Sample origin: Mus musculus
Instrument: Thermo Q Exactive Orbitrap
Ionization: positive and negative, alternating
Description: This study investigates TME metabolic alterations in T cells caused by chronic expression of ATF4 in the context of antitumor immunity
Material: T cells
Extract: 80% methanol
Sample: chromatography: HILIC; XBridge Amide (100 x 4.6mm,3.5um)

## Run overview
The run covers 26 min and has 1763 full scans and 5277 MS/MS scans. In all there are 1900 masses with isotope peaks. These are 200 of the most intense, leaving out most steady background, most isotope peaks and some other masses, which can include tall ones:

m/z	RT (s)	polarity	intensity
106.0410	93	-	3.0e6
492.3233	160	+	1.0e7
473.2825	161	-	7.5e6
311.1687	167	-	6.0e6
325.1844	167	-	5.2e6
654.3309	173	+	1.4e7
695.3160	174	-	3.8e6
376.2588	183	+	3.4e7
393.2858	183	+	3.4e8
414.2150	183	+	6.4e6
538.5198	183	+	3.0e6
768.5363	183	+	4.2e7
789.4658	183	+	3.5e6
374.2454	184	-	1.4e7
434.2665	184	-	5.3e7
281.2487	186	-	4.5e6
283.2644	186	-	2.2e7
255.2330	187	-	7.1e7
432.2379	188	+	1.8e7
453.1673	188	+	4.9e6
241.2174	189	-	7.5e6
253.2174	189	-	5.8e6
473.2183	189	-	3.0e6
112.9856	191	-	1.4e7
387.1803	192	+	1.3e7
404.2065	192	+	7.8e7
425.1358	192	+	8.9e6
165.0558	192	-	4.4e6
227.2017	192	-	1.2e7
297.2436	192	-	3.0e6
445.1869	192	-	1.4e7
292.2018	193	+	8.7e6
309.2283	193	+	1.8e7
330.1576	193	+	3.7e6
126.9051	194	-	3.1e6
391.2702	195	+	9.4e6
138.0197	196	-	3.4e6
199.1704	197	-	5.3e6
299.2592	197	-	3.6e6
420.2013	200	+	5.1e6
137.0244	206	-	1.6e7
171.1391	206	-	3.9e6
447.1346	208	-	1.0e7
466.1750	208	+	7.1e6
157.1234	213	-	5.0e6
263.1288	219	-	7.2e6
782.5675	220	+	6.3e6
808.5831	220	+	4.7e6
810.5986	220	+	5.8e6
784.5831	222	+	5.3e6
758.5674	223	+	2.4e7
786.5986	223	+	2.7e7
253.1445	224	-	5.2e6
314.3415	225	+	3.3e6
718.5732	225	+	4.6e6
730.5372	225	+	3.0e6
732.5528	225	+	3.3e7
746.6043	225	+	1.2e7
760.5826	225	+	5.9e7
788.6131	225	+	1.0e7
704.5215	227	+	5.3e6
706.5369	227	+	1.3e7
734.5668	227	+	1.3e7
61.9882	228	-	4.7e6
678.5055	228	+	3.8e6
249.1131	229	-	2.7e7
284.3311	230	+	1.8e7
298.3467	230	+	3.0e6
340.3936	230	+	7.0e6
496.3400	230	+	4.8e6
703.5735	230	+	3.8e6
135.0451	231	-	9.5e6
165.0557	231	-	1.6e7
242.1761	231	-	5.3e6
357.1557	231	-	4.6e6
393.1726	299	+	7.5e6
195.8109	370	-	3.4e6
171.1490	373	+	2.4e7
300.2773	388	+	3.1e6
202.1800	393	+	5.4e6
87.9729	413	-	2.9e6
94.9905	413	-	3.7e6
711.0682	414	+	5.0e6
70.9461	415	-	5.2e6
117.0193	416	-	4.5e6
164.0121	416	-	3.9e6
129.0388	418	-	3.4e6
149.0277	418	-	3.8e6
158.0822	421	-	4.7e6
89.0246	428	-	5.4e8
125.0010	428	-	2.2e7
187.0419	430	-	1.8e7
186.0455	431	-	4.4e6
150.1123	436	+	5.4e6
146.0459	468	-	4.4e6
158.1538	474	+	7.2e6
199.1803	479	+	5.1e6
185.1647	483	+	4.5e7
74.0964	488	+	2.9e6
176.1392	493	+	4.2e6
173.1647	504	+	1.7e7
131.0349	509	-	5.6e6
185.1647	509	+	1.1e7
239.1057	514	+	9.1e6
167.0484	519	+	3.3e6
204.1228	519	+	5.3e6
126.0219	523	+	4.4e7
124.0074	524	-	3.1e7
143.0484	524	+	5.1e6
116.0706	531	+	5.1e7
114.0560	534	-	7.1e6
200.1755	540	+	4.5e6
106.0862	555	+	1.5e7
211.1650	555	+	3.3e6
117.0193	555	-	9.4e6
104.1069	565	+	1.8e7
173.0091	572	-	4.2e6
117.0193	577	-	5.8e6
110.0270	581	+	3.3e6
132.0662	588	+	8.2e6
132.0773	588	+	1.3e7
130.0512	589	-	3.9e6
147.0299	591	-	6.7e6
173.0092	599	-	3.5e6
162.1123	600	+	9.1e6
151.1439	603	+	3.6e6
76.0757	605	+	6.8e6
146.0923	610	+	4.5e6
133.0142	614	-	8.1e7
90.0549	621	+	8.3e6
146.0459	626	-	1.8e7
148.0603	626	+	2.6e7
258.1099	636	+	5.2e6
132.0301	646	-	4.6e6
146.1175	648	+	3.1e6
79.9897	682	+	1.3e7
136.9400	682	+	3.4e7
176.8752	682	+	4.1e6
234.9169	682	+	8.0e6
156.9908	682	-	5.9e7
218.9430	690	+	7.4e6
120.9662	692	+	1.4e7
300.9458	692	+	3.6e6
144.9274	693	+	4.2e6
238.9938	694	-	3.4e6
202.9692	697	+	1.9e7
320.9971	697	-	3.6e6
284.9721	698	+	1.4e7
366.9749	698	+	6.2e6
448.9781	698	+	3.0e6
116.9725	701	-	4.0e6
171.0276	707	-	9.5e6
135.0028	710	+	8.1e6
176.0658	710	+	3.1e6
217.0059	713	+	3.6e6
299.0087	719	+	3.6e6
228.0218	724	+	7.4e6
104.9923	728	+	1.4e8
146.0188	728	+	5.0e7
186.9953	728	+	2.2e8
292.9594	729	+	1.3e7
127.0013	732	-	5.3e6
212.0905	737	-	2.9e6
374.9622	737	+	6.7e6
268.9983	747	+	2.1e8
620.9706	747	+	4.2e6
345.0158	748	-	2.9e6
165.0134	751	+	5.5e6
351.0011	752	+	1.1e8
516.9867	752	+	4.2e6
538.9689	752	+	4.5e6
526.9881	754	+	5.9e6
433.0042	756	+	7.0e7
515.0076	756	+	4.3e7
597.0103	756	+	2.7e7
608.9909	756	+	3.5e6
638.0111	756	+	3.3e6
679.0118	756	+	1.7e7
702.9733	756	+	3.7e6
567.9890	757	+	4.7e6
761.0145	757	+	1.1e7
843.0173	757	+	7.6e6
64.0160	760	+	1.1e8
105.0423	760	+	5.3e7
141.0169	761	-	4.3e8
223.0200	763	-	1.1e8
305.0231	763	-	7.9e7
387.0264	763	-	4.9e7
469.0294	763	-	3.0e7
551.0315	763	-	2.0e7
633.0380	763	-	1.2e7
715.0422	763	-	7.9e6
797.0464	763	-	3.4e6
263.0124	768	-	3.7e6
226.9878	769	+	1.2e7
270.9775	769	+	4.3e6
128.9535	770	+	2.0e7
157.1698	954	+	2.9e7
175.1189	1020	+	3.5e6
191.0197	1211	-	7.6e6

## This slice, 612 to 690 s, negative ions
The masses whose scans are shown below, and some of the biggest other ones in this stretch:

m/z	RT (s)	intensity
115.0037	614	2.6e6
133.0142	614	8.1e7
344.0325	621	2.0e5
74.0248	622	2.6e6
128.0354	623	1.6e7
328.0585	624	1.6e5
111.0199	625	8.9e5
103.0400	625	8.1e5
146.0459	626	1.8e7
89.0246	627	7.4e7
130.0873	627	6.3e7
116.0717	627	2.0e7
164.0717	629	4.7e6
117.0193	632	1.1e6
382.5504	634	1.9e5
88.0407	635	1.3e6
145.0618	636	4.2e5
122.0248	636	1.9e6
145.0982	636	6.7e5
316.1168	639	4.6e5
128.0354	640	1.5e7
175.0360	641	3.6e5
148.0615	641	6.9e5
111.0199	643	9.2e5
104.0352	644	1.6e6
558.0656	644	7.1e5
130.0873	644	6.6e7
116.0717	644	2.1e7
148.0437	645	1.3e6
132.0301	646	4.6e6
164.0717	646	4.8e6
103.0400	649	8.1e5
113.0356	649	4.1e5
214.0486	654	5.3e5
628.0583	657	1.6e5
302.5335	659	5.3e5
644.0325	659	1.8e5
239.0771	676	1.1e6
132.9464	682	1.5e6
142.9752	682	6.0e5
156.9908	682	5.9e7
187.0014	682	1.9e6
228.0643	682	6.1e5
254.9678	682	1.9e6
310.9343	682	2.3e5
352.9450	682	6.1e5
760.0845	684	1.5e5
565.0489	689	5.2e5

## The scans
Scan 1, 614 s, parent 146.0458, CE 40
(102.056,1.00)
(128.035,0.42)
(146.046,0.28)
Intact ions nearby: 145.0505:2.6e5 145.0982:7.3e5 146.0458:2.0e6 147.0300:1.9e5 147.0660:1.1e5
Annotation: Composition C5H8NO4-; not identified further. Confidence 1.00. Likely class: Carboxylic acids and derivatives.
Peaks: m/z 102.056 C4H8NO2- | m/z 128.035 C5H6NO3- | m/z 146.046 precursor

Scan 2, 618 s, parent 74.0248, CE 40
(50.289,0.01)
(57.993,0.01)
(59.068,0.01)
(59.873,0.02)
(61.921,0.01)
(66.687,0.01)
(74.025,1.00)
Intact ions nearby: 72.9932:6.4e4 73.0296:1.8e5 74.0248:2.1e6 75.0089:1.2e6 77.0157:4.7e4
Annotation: Ion formula probably C2H4NO2-.

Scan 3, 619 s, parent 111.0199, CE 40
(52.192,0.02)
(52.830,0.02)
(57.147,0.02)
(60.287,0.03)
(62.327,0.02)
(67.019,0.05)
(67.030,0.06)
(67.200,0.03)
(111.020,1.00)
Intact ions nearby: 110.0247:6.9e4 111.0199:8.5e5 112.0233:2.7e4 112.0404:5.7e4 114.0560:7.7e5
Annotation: Composition C4H3N2O2-; not identified further. A better scan would help confirm this.

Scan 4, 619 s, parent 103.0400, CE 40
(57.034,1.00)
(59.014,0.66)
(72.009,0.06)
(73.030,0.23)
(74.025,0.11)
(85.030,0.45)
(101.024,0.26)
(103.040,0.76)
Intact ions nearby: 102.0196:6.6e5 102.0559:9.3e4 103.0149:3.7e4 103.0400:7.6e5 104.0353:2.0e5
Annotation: Composition C4H7O3-; not identified further. Confidence 1.00.
Peaks: m/z 57.034 C3H5O- | m/z 59.014 C2H3O2- | m/z 73.030 C3H5O2- | m/z 85.030 C4H5O2- | m/z 103.040 precursor

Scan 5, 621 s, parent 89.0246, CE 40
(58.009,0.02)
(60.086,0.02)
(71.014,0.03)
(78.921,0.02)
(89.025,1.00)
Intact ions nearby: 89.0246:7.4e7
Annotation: Ion formula probably C3H5O3-.

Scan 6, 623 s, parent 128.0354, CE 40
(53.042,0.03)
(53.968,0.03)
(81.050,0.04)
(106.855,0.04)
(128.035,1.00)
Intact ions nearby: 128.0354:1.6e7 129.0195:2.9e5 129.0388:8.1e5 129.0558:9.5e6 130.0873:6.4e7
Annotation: Ion formula probably C5H6NO3-.

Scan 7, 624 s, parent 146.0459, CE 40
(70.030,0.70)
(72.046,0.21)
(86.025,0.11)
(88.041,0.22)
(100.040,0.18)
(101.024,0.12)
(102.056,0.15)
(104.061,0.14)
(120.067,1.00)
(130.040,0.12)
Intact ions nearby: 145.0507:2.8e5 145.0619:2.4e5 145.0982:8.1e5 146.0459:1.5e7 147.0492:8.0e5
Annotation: Composition C5H8NO4-; not identified further. Confidence 0.98. Likely class: Carboxylic acids and derivatives.
Peaks: m/z 70.030 C3H4NO- | m/z 72.046 C3H6NO- | m/z 86.025 C3H4NO2- | m/z 88.041 C3H6NO2- | m/z 100.040 C4H6NO2- | m/z 101.024 C4H5O3- | m/z 102.056 C4H8NO2-

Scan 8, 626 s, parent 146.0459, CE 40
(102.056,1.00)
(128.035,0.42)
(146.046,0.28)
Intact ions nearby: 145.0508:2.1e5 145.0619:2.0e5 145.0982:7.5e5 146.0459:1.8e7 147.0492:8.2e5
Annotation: Composition C5H8NO4-; not identified further. Confidence 1.00.
Peaks: m/z 102.056 C4H8NO2- | m/z 128.035 C5H6NO3- | m/z 146.046 precursor

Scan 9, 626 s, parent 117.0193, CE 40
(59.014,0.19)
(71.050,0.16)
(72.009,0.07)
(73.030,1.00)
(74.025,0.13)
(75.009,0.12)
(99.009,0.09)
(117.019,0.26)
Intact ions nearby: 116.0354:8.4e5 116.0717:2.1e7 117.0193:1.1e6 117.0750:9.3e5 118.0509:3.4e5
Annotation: Composition C4H5O4-; not identified further. Confidence 1.00.
Peaks: m/z 59.014 C2H3O2- | m/z 73.030 C3H5O2- | m/z 75.009 C2H3O3- | m/z 99.009 C4H3O3- | m/z 117.019 precursor

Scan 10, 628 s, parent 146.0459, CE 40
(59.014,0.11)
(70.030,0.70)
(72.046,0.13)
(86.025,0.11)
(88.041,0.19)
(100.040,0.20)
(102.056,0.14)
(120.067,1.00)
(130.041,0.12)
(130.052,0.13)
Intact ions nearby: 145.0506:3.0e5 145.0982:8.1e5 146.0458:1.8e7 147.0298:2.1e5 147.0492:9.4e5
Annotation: Composition C5H8NO4-; not identified further. Confidence 0.98. Likely class: Carboxylic acids and derivatives.
Peaks: m/z 59.014 C2H3O2- | m/z 70.030 C3H4NO- | m/z 72.046 C3H6NO- | m/z 86.025 C3H4NO2- | m/z 88.041 C3H6NO2- | m/z 100.040 C4H6NO2- | m/z 102.056 C4H8NO2-

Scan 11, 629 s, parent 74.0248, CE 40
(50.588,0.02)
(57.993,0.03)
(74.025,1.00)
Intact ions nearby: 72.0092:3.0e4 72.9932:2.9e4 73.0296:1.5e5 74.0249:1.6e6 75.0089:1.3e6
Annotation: Ion formula probably C2H4NO2-. May be an in-source fragment. Confidence 0.87.
Peaks: m/z 57.993 CNO2- | m/z 74.025 precursor

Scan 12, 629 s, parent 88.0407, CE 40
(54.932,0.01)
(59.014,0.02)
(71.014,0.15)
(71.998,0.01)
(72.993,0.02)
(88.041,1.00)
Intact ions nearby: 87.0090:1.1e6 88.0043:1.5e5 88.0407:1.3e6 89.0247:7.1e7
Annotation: C3H6NO2-; most likely C3H7NO2 as [M-H]-. No structure assigned. Confidence 0.79.
Ranked candidates for C3H7NO2 [M-H]-: Alanine, CC(N)C(=O)O (0.21) | beta-Alanine, NCCC(=O)O (0.07) | not listed (0.72)
Peaks: m/z 59.014 C2H3O2- | m/z 71.014 C3H3O2- | m/z 88.041 precursor

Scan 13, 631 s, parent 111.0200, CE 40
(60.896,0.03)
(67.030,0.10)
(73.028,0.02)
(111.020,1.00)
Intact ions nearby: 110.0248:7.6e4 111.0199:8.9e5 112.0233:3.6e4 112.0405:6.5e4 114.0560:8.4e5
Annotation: Composition C4H3N2O2-; not identified further. Confidence 1.00.
Peaks: m/z 67.030 C3H3N2- | m/z 111.020 precursor

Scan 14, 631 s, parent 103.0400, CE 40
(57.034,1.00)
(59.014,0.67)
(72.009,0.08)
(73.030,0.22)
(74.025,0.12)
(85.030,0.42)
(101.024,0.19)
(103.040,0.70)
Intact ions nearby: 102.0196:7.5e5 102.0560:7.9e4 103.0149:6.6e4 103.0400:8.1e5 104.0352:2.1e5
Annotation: Composition C4H7O3-; not identified further. Confidence 1.00.
Peaks: m/z 57.034 C3H5O- | m/z 59.014 C2H3O2- | m/z 73.030 C3H5O2- | m/z 85.030 C4H5O2- | m/z 103.040 precursor

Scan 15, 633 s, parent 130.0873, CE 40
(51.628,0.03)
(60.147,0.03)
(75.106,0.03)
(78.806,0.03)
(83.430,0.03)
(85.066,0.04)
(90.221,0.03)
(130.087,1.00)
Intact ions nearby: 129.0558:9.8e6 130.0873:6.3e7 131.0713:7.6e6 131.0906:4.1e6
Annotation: Composition C6H12NO2-; not identified further. A better scan would help confirm this.

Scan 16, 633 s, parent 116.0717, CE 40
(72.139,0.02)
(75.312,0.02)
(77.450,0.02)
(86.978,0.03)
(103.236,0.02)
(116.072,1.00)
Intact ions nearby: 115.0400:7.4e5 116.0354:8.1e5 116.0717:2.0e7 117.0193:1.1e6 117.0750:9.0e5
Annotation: Composition C5H10NO2-; not identified further. A better scan would help confirm this.

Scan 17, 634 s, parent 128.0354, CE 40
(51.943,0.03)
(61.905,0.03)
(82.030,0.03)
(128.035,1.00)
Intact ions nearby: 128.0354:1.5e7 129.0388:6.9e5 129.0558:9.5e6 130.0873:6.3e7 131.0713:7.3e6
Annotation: Ion formula probably C5H6NO3-.

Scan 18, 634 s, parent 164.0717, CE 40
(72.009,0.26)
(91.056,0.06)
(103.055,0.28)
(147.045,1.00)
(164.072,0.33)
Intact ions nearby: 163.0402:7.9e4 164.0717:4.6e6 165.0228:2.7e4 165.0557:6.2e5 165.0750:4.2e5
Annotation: Likely Phenylalanine, NC(Cc1ccccc1)C(=O)O (C9H11NO2, [M-H]-). Confidence 0.74. Likely class: Carboxylic acids and derivatives.
Ranked candidates for C9H11NO2 [M-H]-: Phenylalanine, NC(Cc1ccccc1)C(=O)O (0.74) | not listed (0.26)
Peaks: m/z 72.009 C2H2NO2- | m/z 91.056 C7H7- (piece *Cc1ccccc1) | m/z 103.055 C8H7- | m/z 147.045 C9H7O2- | m/z 164.072 precursor

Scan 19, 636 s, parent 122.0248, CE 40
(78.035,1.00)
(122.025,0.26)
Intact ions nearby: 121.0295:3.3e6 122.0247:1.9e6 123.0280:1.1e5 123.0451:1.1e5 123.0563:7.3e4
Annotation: C6H4NO2-; most likely C6H5NO2 as [M-H]-. No structure assigned. A better scan would help confirm this. Confidence 0.92.
Ranked candidates for C6H5NO2 [M-H]-: nicotinic acid, O=C(O)c1cccnc1 (0.32) | Isonicotinic acid, O=C(O)c1ccncc1 (0.09) | not listed (0.59)
Peaks: m/z 78.035 C5H4N- | m/z 122.025 precursor

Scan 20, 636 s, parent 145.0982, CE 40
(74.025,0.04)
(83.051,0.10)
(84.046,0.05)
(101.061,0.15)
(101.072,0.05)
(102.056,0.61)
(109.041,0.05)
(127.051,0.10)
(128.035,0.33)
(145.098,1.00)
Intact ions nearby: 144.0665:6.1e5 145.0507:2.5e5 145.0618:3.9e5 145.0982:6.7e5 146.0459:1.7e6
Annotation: C6H13N2O2-; most likely C6H14N2O2 as [M-H]-. No structure assigned. Confidence 0.97. Likely class: Carboxylic acids and derivatives.
Peaks: m/z 74.025 C2H4NO2- | m/z 83.051 C5H7O- | m/z 84.046 C4H6NO- | m/z 101.061 C5H9O2- | m/z 101.072 C4H9N2O- | m/z 102.056 C4H8NO2- | m/z 145.098 precursor

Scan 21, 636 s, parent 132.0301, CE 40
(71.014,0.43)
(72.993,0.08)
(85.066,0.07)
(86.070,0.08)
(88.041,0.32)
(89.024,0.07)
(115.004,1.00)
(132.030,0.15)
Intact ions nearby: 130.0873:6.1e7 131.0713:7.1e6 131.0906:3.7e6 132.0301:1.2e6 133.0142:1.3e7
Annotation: Aspartic acid, NC(CC(=O)O)C(=O)O; C4H7NO4, [M-H]-. No standard was run. Confidence 0.95. Likely class: Carboxylic acids and derivatives.
Ranked candidates for C4H7NO4 [M-H]-: Aspartic acid, NC(CC(=O)O)C(=O)O (0.95) | not listed (0.05)
Peaks: m/z 71.014 C3H3O2- | m/z 72.993 C2HO3- | m/z 88.041 C3H6NO2- | m/z 89.024 C3H5O3- | m/z 115.004 C4H3O4- | m/z 132.030 precursor

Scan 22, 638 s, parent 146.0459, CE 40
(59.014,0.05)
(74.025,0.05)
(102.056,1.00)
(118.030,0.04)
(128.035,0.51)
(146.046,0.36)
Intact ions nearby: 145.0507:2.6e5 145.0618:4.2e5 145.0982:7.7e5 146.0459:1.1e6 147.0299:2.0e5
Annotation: Composition C5H8NO4-; not identified further. Confidence 1.00. Likely class: Carboxylic acids and derivatives.
Peaks: m/z 59.014 C2H3O2- | m/z 74.025 C2H4NO2- | m/z 102.056 C4H8NO2- | m/z 128.035 C5H6NO3- | m/z 146.046 precursor

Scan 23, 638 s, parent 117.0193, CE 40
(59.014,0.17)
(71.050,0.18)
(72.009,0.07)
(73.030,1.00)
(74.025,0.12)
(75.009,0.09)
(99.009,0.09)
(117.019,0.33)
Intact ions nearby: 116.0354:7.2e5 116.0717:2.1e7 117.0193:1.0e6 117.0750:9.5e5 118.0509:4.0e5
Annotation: Likely Succinic acid, O=C(O)CCC(=O)O (C4H6O4, [M-H]-). Confidence 0.77. The spectrum may be mixed.
Ranked candidates for C4H6O4 [M-H]-: Succinic acid, O=C(O)CCC(=O)O (0.77) | not listed (0.23)
Peaks: m/z 59.014 C2H3O2- acetate or sugar cross-ring ion | m/z 73.030 C3H5O2- | m/z 75.009 C2H3O3- | m/z 99.009 C4H3O3- | m/z 117.019 precursor

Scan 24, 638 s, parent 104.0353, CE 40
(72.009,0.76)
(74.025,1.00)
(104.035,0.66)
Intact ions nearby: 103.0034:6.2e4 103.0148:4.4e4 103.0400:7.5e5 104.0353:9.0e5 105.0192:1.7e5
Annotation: Likely SERINE, NC(CO)C(=O)O (C3H7NO3, [M-H]-). Confidence 0.89. Likely class: Carboxylic acids and derivatives.
Ranked candidates for C3H7NO3 [M-H]-: SERINE, NC(CO)C(=O)O (0.89) | not listed (0.11)
Peaks: m/z 72.009 C2H2NO2- | m/z 74.025 C2H4NO2- glycinate | m/z 104.035 precursor

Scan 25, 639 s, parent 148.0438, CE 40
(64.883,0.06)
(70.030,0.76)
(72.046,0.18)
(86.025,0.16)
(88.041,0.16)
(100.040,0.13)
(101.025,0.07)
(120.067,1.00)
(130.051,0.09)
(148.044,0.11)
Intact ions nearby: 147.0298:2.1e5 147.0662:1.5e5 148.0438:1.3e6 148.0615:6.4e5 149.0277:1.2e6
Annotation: Composition C5H10NO2S-; not identified further. Confidence 0.94. Likely class: Carboxylic acids and derivatives.
Peaks: m/z 70.030 C3H4NO- | m/z 72.046 C3H6NO- | m/z 86.025 C3H4NO2- | m/z 88.041 C3H6NO2- | m/z 100.040 C4H6NO2- | m/z 148.044 precursor

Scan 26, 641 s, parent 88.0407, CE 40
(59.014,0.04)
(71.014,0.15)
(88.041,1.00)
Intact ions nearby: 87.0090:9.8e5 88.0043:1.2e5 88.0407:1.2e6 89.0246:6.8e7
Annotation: Tentatively Alanine, CC(N)C(=O)O or a related isomer (C3H7NO2, [M-H]-). Confidence 0.53. Likely class: Carboxylic acids and derivatives.
Ranked candidates for C3H7NO2 [M-H]-: Alanine, CC(N)C(=O)O (0.41) | beta-Alanine, NCCC(=O)O (0.06) | not listed (0.53)
Peaks: m/z 59.014 C2H3O2- | m/z 71.014 C3H3O2- | m/z 88.041 precursor

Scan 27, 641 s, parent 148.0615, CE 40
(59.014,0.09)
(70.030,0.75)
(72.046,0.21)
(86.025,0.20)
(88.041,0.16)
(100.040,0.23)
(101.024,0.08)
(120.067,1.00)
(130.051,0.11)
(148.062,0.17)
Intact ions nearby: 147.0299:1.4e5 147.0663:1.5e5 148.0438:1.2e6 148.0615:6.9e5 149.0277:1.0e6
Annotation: Composition C5H10NO4-; not identified further. Confidence 1.00.
Peaks: m/z 59.014 C2H3O2- | m/z 70.030 C3H4NO- | m/z 72.046 C3H6NO- | m/z 86.025 C3H4NO2- | m/z 88.041 C3H6NO2- | m/z 100.040 C4H6NO2- | m/z 101.024 C4H5O3- | m/z 120.067 C4H10NO3- | m/z 130.051 C5H8NO3- | m/z 148.062 precursor

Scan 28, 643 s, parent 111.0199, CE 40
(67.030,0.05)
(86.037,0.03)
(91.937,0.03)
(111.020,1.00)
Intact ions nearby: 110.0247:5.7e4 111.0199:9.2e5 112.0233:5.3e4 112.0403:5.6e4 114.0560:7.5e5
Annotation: Composition C4H3N2O2-; not identified further.

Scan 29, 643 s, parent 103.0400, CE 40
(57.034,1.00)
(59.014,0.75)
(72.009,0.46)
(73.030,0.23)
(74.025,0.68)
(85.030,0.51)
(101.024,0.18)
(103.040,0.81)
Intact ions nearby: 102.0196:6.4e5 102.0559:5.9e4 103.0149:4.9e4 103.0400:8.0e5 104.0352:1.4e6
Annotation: Composition C4H7O3-; not identified further. Confidence 1.00.
Peaks: m/z 57.034 C3H5O- | m/z 59.014 C2H3O2- | m/z 73.030 C3H5O2- | m/z 85.030 C4H5O2- | m/z 103.040 precursor

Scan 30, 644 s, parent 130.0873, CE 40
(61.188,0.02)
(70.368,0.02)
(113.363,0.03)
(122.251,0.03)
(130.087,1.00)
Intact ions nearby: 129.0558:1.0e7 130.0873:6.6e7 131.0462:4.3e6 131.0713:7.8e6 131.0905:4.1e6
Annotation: Composition C6H12NO2-; not identified further. A better scan would help confirm this.

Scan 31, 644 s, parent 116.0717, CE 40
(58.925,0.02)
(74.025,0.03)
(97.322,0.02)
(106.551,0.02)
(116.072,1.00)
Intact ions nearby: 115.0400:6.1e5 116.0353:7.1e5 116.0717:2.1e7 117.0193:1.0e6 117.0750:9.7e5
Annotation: Composition C5H10NO2-; not identified further. A better scan would help confirm this.

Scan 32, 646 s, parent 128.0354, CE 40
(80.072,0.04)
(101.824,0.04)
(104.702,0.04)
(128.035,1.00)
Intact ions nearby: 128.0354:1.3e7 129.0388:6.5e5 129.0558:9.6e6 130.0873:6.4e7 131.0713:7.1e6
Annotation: Composition C5H6NO3-; not identified further. A better scan would help confirm this.

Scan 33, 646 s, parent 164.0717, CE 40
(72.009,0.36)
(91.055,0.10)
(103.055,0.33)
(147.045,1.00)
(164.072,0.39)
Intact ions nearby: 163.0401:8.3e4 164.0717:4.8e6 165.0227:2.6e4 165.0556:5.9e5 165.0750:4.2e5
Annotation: Likely Phenylalanine, NC(Cc1ccccc1)C(=O)O (C9H11NO2, [M-H]-). Confidence 0.74. Likely class: Carboxylic acids and derivatives.
Ranked candidates for C9H11NO2 [M-H]-: Phenylalanine, NC(Cc1ccccc1)C(=O)O (0.74) | not listed (0.26)
Peaks: m/z 72.009 C2H2NO2- | m/z 91.055 C7H7- (piece *Cc1ccccc1) | m/z 103.055 C8H7- | m/z 147.045 C9H7O2- | m/z 164.072 precursor

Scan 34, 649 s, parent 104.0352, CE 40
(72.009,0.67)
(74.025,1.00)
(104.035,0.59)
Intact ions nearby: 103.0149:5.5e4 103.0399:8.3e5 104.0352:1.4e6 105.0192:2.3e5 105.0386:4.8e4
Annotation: Likely SERINE, NC(CO)C(=O)O (C3H7NO3, [M-H]-). Confidence 0.89. Likely class: Carboxylic acids and derivatives.
Ranked candidates for C3H7NO3 [M-H]-: SERINE, NC(CO)C(=O)O (0.89) | not listed (0.11)
Peaks: m/z 72.009 C2H2NO2- | m/z 74.025 C2H4NO2- glycinate | m/z 104.035 precursor

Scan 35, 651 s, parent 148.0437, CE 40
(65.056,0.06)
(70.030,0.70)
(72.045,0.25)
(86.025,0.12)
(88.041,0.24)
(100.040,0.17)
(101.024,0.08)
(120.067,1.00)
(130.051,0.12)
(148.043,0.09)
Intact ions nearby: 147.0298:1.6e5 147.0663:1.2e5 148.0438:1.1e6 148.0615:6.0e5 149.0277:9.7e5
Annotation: Composition C5H10NO2S-; not identified further. Confidence 0.94. Likely class: Carboxylic acids and derivatives.
Peaks: m/z 70.030 C3H4NO- | m/z 72.045 C3H6NO- | m/z 86.025 C3H4NO2- | m/z 88.041 C3H6NO2- | m/z 100.040 C4H6NO2- | m/z 148.043 precursor

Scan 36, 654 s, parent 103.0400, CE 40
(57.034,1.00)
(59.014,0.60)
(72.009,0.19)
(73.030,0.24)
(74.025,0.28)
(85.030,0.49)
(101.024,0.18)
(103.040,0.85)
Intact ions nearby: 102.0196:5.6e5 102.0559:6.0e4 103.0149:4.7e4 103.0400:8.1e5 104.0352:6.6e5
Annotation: Composition C4H7O3-; not identified further. Confidence 1.00.
Peaks: m/z 57.034 C3H5O- | m/z 59.014 C2H3O2- | m/z 73.030 C3H5O2- | m/z 85.030 C4H5O2- | m/z 103.040 precursor

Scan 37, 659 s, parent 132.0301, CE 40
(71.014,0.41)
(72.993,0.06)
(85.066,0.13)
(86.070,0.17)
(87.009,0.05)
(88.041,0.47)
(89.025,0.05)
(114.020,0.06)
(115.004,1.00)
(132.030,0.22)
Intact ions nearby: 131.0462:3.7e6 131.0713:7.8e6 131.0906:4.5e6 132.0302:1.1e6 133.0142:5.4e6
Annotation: Aspartic acid, NC(CC(=O)O)C(=O)O; C4H7NO4, [M-H]-. No standard was run. Confidence 0.94. Likely class: Carboxylic acids and derivatives.
Ranked candidates for C4H7NO4 [M-H]-: Aspartic acid, NC(CC(=O)O)C(=O)O (0.94) | not listed (0.06)
Peaks: m/z 71.014 C3H3O2- | m/z 72.993 C2HO3- | m/z 87.009 C3H3O3- | m/z 88.041 C3H6NO2- | m/z 89.025 C3H5O3- | m/z 114.020 C4H4NO3- | m/z 115.004 C4H3O4- | m/z 132.030 precursor

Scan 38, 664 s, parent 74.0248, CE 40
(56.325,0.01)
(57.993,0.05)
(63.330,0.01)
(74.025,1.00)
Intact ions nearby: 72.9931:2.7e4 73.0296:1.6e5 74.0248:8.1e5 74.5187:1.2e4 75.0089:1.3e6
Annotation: Ion formula probably C2H4NO2-. Confidence 0.75. Likely class: Carboxylic acids and derivatives. A better scan would help confirm this.
Ranked candidates for C2H5NO2 [M-H]-: Acetohydroxamic acid, CC(=O)NO (0.31) | not listed (0.69)
Peaks: m/z 57.993 CNO2- | m/z 74.025 precursor

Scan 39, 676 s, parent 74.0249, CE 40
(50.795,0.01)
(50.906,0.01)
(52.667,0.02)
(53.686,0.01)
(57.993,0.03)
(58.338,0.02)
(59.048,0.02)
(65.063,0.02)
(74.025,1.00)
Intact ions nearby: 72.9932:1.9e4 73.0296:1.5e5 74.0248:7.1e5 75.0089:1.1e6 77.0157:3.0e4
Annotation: Ion formula probably C2H4NO2-.

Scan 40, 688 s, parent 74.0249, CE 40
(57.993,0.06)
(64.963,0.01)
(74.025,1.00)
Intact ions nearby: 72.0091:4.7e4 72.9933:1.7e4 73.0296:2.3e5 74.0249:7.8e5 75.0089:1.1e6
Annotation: Ion formula probably C2H4NO2-. Confidence 0.90. Likely class: Carboxylic acids and derivatives. A better scan would help confirm this.
Ranked candidates for C2H5NO2 [M-H]-: Acetohydroxamic acid, CC(=O)NO (0.37) | Glycine, NCC(=O)O (0.04) | 1-(hydroxyamino)ethenol, C=C(O)NO (0.04) | not listed (0.55)
Peaks: m/z 57.993 CNO2- | m/z 74.025 precursor

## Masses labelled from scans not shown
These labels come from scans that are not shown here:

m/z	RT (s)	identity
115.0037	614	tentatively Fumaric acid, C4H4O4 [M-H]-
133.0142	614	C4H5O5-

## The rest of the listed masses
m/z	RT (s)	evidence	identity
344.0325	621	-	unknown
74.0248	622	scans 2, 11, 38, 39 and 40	tentatively C2H4NO2-
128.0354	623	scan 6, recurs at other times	tentatively C5H6NO3- (perhaps background, or a peak's tail)
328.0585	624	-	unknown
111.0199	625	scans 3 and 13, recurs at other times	probably C4H3N2O2- (perhaps background, or a peak's tail)
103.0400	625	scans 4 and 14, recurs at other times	C4H7O3- (perhaps background, or a peak's tail)
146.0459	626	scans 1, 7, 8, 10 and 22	C5H8NO4-
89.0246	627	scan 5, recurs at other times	tentatively C3H5O3- (perhaps background, or a peak's tail)
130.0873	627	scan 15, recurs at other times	probably C6H12NO2- (perhaps background, or a peak's tail)
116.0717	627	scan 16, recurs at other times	probably C5H10NO2- (perhaps background, or a peak's tail)
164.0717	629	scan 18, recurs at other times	likely Phenylalanine, C9H11NO2 [M-H]- (perhaps background, or a peak's tail)
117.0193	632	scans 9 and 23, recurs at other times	likely Succinic acid, C4H6O4 [M-H]- (the spectrum may be mixed) (perhaps background, or a peak's tail)
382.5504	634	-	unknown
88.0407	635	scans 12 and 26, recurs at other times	tentatively Alanine or an isomer, C3H7NO2 [M-H]- (perhaps background, or a peak's tail)
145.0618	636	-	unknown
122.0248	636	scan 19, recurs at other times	probably C6H5NO2 [M-H]- (perhaps background, or a peak's tail)
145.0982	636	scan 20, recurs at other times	probably C6H14N2O2 [M-H]- (perhaps background, or a peak's tail)
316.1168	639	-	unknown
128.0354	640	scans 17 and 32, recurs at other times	tentatively C5H6NO3- (perhaps background, or a peak's tail)
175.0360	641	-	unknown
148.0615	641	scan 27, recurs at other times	C5H10NO4- (perhaps background, or a peak's tail)
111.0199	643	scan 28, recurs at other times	probably C4H3N2O2- (perhaps background, or a peak's tail)
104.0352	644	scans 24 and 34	likely SERINE, C3H7NO3 [M-H]-
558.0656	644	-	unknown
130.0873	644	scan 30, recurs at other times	probably C6H12NO2- (perhaps background, or a peak's tail)
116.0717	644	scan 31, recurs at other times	probably C5H10NO2- (perhaps background, or a peak's tail)
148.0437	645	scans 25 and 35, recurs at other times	C5H10NO2S- (perhaps background, or a peak's tail)
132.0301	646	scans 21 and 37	Aspartic acid, C4H7NO4 [M-H]-
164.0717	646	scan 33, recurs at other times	likely Phenylalanine, C9H11NO2 [M-H]- (perhaps background, or a peak's tail)
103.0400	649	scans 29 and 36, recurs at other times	C4H7O3- (perhaps background, or a peak's tail)
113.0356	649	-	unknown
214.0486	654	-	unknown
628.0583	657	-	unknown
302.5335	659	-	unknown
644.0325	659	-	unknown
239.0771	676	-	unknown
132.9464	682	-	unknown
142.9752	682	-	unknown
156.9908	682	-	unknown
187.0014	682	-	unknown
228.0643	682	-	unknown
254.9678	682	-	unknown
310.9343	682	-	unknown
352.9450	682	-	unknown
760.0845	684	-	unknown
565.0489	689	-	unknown